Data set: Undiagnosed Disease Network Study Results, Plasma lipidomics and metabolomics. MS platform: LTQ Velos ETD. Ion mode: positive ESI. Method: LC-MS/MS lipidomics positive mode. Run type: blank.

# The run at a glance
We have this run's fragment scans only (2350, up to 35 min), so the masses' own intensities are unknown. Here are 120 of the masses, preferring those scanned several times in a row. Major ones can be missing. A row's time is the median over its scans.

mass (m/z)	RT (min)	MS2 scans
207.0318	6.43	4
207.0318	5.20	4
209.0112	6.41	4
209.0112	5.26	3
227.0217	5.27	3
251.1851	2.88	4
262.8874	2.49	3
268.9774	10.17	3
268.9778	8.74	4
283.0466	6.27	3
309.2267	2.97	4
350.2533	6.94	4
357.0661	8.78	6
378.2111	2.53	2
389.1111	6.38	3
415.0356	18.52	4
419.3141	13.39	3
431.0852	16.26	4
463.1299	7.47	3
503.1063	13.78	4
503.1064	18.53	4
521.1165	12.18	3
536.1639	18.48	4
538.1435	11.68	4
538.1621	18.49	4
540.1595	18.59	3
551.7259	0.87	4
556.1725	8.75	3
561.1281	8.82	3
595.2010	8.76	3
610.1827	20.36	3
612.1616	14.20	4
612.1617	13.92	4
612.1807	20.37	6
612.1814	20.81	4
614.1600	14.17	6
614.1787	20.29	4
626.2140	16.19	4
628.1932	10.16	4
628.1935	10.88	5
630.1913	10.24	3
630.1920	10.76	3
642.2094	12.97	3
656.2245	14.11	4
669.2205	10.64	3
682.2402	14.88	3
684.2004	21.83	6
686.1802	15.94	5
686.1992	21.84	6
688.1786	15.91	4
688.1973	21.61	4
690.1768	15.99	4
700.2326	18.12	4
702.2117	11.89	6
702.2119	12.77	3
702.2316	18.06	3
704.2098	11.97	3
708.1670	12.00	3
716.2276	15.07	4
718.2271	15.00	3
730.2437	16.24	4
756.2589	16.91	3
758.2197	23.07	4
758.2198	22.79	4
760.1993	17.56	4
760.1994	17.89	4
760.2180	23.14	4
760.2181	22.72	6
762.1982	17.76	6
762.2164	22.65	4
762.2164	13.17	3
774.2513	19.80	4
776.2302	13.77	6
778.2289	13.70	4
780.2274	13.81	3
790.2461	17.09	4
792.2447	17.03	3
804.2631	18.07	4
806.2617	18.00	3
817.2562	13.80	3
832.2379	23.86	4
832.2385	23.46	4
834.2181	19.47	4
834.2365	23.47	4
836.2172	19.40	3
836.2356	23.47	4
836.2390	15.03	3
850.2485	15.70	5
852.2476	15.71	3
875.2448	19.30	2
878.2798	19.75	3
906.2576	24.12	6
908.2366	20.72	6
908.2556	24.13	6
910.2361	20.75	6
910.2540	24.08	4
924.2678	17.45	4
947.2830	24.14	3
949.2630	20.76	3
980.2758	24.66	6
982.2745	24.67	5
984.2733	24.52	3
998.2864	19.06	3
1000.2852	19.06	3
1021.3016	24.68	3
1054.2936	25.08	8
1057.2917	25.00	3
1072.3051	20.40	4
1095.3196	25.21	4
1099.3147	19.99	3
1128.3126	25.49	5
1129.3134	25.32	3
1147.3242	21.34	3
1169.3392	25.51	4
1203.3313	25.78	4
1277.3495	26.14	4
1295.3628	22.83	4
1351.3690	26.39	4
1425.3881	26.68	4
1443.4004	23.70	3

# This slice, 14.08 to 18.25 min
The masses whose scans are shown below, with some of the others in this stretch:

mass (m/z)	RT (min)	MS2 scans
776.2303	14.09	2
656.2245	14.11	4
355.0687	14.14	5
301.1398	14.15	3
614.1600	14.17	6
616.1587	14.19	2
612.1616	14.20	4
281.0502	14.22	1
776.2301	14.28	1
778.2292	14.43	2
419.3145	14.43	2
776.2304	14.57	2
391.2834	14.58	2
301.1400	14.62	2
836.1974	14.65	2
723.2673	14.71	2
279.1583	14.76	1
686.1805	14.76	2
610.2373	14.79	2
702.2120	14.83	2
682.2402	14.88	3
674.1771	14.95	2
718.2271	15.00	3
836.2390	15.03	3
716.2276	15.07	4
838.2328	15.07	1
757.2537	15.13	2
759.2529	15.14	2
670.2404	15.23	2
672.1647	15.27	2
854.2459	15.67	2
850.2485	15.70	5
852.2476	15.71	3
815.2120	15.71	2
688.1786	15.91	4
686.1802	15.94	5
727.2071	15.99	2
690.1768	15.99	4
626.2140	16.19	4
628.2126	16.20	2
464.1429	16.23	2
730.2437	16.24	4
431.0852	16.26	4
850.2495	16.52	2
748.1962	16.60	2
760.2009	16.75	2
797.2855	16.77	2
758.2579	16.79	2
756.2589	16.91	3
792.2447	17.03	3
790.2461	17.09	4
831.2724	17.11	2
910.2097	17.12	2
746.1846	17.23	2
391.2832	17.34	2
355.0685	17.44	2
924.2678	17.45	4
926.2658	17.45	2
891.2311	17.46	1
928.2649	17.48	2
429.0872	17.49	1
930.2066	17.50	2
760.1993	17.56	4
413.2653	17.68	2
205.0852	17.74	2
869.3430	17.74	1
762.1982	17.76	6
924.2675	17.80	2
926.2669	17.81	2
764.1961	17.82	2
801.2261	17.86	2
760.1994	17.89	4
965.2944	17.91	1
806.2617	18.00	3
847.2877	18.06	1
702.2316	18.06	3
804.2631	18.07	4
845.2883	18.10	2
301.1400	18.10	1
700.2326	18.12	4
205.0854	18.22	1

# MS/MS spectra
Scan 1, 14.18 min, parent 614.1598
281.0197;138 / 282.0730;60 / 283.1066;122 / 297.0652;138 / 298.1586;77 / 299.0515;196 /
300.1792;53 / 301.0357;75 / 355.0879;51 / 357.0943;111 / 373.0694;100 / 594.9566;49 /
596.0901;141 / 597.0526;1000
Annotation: Likely siloxane background ion. This scan alone may not settle the call.

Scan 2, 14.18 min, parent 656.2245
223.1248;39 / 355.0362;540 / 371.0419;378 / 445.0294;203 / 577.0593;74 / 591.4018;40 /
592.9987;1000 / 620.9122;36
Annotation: Likely siloxane background ion. This scan alone may not settle the call.

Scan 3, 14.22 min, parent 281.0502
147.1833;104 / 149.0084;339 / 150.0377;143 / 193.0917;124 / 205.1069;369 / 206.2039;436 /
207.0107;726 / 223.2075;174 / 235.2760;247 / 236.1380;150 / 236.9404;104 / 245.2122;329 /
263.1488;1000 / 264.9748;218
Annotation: Mass differences fit C5H8O4 to 149.0084.

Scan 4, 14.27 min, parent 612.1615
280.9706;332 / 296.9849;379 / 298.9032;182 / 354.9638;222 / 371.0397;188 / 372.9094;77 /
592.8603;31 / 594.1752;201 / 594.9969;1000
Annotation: Likely siloxane background ion. This scan alone may not settle the call.

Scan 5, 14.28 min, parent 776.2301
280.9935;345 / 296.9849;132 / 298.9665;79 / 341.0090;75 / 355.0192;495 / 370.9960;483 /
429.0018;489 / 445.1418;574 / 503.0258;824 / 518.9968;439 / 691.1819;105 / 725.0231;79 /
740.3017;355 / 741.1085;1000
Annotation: Likely siloxane background ion. This scan alone may not settle the call.

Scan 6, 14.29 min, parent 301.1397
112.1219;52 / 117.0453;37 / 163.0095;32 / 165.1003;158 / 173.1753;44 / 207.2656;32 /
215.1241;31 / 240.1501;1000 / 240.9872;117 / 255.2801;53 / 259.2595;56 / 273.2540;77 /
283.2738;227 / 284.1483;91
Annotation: Likely formula C16H22O4 ([M+Na]+, ion C16H22NaO4+). Likely class: Benzene and substituted derivatives. This ion alone may not settle the call.

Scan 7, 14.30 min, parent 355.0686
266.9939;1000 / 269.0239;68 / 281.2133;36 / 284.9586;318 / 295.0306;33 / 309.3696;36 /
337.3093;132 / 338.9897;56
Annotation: Likely siloxane background ion. This scan alone may not settle the call.

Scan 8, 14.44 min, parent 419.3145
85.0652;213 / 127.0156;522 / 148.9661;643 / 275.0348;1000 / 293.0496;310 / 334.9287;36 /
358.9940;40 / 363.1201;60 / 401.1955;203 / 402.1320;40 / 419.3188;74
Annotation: Best ion formula, uncertain: C26H43O4+. This scan alone may not settle the call. Some main peaks are unassigned, so the spectrum may be mixed.

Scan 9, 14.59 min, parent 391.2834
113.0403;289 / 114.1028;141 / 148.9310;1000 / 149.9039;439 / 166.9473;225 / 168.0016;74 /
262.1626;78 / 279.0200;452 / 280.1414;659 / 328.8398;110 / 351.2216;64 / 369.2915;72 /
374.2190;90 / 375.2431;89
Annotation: Best ion formula, uncertain: C24H39O4+. This scan alone may not settle the call. Some main peaks are unassigned, so the spectrum may be mixed.

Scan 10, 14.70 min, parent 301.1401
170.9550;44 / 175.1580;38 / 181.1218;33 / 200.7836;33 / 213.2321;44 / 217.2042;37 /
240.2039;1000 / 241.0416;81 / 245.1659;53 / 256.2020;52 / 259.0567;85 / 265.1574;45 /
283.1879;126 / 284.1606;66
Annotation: Best ion formula, uncertain: C16H22NaO4+. This scan alone may not settle the call.

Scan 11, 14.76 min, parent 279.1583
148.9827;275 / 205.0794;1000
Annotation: Best ion formula, uncertain: C16H23O4+. This scan alone may not settle the call. Some main peaks are unassigned, so the spectrum may be mixed.

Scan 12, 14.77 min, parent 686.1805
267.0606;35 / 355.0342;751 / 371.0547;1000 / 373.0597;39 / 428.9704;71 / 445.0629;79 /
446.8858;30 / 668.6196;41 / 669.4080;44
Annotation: Likely siloxane background ion. This scan alone may not settle the call.

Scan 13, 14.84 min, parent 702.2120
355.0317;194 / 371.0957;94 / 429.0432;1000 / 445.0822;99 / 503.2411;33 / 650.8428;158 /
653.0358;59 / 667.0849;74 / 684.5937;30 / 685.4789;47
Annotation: Likely siloxane background ion. This scan alone may not settle the call.

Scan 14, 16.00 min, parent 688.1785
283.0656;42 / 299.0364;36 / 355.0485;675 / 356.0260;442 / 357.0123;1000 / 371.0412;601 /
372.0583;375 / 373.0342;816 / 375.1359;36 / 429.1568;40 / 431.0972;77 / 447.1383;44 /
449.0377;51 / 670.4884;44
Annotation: Likely siloxane background ion. This scan alone may not settle the call.

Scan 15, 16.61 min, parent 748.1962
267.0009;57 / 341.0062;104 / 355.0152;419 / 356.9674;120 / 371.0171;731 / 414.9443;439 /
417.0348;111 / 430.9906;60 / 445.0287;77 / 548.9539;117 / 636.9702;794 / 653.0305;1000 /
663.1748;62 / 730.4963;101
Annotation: Likely siloxane background ion. This scan alone may not settle the call.

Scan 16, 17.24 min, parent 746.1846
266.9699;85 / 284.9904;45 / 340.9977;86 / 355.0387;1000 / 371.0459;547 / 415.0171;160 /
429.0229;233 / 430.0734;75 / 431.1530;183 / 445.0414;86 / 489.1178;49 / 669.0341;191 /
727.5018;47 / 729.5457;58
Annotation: Likely siloxane background ion. This scan alone may not settle the call.

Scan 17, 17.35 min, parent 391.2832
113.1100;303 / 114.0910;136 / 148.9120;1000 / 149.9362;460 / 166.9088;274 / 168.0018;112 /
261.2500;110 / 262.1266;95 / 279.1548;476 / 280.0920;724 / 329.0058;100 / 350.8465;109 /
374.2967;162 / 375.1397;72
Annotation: Best ion formula, uncertain: C24H39O4+. This scan alone may not settle the call. Some main peaks are unassigned, so the spectrum may be mixed.

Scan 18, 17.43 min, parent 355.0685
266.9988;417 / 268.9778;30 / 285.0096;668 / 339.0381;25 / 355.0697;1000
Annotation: Likely siloxane background ion.

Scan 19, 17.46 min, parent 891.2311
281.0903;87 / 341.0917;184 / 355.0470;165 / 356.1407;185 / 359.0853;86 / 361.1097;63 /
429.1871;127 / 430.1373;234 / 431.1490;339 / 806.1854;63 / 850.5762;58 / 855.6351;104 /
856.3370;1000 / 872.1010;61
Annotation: Best ion formula, uncertain: C42H44NaO20+.

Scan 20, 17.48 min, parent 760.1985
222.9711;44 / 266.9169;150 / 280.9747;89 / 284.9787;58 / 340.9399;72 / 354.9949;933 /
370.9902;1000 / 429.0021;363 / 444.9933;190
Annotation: Likely siloxane background ion. This scan alone may not settle the call.

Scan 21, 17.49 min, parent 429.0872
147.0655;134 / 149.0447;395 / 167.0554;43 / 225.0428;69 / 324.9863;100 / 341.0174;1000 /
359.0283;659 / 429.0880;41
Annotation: Likely siloxane background ion.

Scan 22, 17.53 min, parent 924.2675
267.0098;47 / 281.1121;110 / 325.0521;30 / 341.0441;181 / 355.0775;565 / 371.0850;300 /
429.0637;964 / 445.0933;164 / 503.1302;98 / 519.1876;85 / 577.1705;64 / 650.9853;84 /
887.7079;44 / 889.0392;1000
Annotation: Likely siloxane background ion. This scan alone may not settle the call.

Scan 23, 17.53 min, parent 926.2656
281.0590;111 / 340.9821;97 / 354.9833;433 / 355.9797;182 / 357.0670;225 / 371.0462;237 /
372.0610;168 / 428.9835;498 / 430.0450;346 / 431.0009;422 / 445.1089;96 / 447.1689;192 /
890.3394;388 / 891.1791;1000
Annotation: Likely siloxane background ion. This scan alone may not settle the call.

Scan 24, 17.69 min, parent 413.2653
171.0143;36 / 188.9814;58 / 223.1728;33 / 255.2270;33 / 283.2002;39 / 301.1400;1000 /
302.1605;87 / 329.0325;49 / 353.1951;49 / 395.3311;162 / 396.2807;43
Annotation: Best ion formula, uncertain: C24H38NaO4+. Likely class: Benzene and substituted derivatives.
Chance of each structure for C24H38O4 [M+Na]+: Diisooctyl phthalate, CC(C)CCCCCOC(=O)c1ccccc1C(=O)OCCCCCC(C)C: 8% | Dioctyl Phthalate, CCCCCCCCOC(=O)c1ccccc1C(=O)OCCCCCCCC: 4% | not listed: 88%

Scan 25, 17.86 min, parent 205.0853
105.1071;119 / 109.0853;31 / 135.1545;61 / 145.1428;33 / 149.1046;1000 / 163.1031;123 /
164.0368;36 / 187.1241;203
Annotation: Best ion formula, uncertain: C12H13O3+. This scan alone may not settle the call. Some main peaks are unassigned, so the spectrum may be mixed.

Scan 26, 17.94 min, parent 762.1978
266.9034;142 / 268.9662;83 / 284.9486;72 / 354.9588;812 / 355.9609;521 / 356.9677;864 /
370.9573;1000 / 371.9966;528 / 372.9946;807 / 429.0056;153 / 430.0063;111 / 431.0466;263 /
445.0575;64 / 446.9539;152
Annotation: Likely siloxane background ion. This scan alone may not settle the call.

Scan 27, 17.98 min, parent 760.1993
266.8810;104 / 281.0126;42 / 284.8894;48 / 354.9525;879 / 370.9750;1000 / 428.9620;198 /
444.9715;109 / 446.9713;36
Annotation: Likely siloxane background ion. This scan alone may not settle the call.

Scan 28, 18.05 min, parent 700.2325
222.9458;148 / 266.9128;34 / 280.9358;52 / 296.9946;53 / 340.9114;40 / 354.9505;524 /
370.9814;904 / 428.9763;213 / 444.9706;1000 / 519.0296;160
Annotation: Likely siloxane background ion. This scan alone may not settle the call.

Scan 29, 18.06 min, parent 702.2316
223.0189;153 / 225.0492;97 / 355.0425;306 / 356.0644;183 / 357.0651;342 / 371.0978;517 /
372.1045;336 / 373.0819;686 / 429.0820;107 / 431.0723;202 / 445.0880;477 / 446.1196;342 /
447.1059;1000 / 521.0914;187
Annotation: Likely siloxane background ion. This scan alone may not settle the call.

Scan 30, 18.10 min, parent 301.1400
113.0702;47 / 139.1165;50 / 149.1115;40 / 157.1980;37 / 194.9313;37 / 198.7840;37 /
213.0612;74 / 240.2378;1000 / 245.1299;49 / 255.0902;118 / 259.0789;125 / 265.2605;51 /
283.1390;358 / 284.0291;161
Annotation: Ion formula C16H22NaO4+; adduct and structure open. This ion alone may not settle the call.

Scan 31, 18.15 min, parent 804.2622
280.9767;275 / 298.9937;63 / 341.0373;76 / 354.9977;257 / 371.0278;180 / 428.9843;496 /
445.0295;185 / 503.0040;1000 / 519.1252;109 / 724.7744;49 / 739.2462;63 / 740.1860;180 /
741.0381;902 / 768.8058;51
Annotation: Likely siloxane background ion. This scan alone may not settle the call.

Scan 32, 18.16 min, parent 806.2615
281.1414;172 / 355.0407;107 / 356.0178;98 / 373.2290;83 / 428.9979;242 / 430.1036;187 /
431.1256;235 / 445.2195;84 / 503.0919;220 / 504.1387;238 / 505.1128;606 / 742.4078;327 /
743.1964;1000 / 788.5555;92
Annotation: Likely siloxane background ion. This scan alone may not settle the call.

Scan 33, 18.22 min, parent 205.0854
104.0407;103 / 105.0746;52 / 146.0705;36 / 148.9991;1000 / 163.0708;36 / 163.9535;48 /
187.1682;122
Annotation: Best ion formula, uncertain: C12H13O3+. This scan alone may not settle the call. Some main peaks are unassigned, so the spectrum may be mixed.

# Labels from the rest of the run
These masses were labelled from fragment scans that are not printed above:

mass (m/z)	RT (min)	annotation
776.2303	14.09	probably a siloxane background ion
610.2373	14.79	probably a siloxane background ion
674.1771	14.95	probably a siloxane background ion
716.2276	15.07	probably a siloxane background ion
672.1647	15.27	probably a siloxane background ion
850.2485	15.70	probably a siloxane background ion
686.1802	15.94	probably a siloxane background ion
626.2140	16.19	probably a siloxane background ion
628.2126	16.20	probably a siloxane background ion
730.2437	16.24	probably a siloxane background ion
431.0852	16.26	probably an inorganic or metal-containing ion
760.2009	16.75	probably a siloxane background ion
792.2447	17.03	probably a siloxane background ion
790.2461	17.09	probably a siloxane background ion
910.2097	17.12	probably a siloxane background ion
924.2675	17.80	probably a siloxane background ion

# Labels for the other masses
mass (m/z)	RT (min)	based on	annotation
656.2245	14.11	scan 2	probably a siloxane background ion
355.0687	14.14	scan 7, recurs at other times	probably a siloxane background ion (perhaps background, or a peak's tail)
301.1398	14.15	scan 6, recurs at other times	probably C16H22O4 [M+Na]+ (perhaps background, or a peak's tail)
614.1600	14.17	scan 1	probably a siloxane background ion
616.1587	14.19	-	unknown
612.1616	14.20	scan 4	probably a siloxane background ion
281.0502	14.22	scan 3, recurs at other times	unknown (perhaps background, or a peak's tail)
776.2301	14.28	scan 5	probably a siloxane background ion
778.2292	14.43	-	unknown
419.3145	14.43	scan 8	tentatively C26H43O4+ (the spectrum may be mixed)
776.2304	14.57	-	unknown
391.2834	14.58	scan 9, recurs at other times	tentatively C24H39O4+ (the spectrum may be mixed) (perhaps background, or a peak's tail)
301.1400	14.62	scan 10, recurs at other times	tentatively C16H22NaO4+ (perhaps background, or a peak's tail)
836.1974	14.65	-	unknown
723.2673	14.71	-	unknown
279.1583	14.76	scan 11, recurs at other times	tentatively C16H23O4+ (the spectrum may be mixed) (perhaps background, or a peak's tail)
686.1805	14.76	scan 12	probably a siloxane background ion
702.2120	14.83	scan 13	probably a siloxane background ion
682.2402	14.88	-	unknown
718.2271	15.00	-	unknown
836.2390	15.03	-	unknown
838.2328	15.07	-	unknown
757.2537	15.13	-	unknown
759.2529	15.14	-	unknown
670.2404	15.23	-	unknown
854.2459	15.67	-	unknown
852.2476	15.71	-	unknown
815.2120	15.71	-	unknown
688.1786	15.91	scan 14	probably a siloxane background ion
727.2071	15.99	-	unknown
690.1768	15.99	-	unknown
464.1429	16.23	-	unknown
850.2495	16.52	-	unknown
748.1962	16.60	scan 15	probably a siloxane background ion
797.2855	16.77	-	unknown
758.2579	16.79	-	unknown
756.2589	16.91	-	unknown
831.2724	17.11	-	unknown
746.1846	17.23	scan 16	probably a siloxane background ion
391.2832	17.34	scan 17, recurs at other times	tentatively C24H39O4+ (the spectrum may be mixed) (perhaps background, or a peak's tail)
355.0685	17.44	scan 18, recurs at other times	probably a siloxane background ion (perhaps background, or a peak's tail)
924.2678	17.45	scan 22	probably a siloxane background ion
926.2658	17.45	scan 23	probably a siloxane background ion
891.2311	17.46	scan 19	tentatively C42H44NaO20+
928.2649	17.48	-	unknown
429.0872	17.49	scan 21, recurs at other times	probably a siloxane background ion (perhaps background, or a peak's tail)
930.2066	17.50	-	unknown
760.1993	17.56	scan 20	probably a siloxane background ion
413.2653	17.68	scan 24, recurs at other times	tentatively C24H38NaO4+ (perhaps background, or a peak's tail)
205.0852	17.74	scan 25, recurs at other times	tentatively C12H13O3+ (the spectrum may be mixed) (perhaps background, or a peak's tail)
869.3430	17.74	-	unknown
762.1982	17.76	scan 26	probably a siloxane background ion
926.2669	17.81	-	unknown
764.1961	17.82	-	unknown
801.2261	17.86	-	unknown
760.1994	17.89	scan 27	probably a siloxane background ion
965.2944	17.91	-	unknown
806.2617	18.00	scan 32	probably a siloxane background ion
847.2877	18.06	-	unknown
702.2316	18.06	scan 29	probably a siloxane background ion
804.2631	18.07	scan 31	probably a siloxane background ion
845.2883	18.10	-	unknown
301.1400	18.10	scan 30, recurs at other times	probably C16H22NaO4+ (perhaps background, or a peak's tail)
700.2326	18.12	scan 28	probably a siloxane background ion
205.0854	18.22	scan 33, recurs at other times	tentatively C12H13O3+ (the spectrum may be mixed) (perhaps background, or a peak's tail)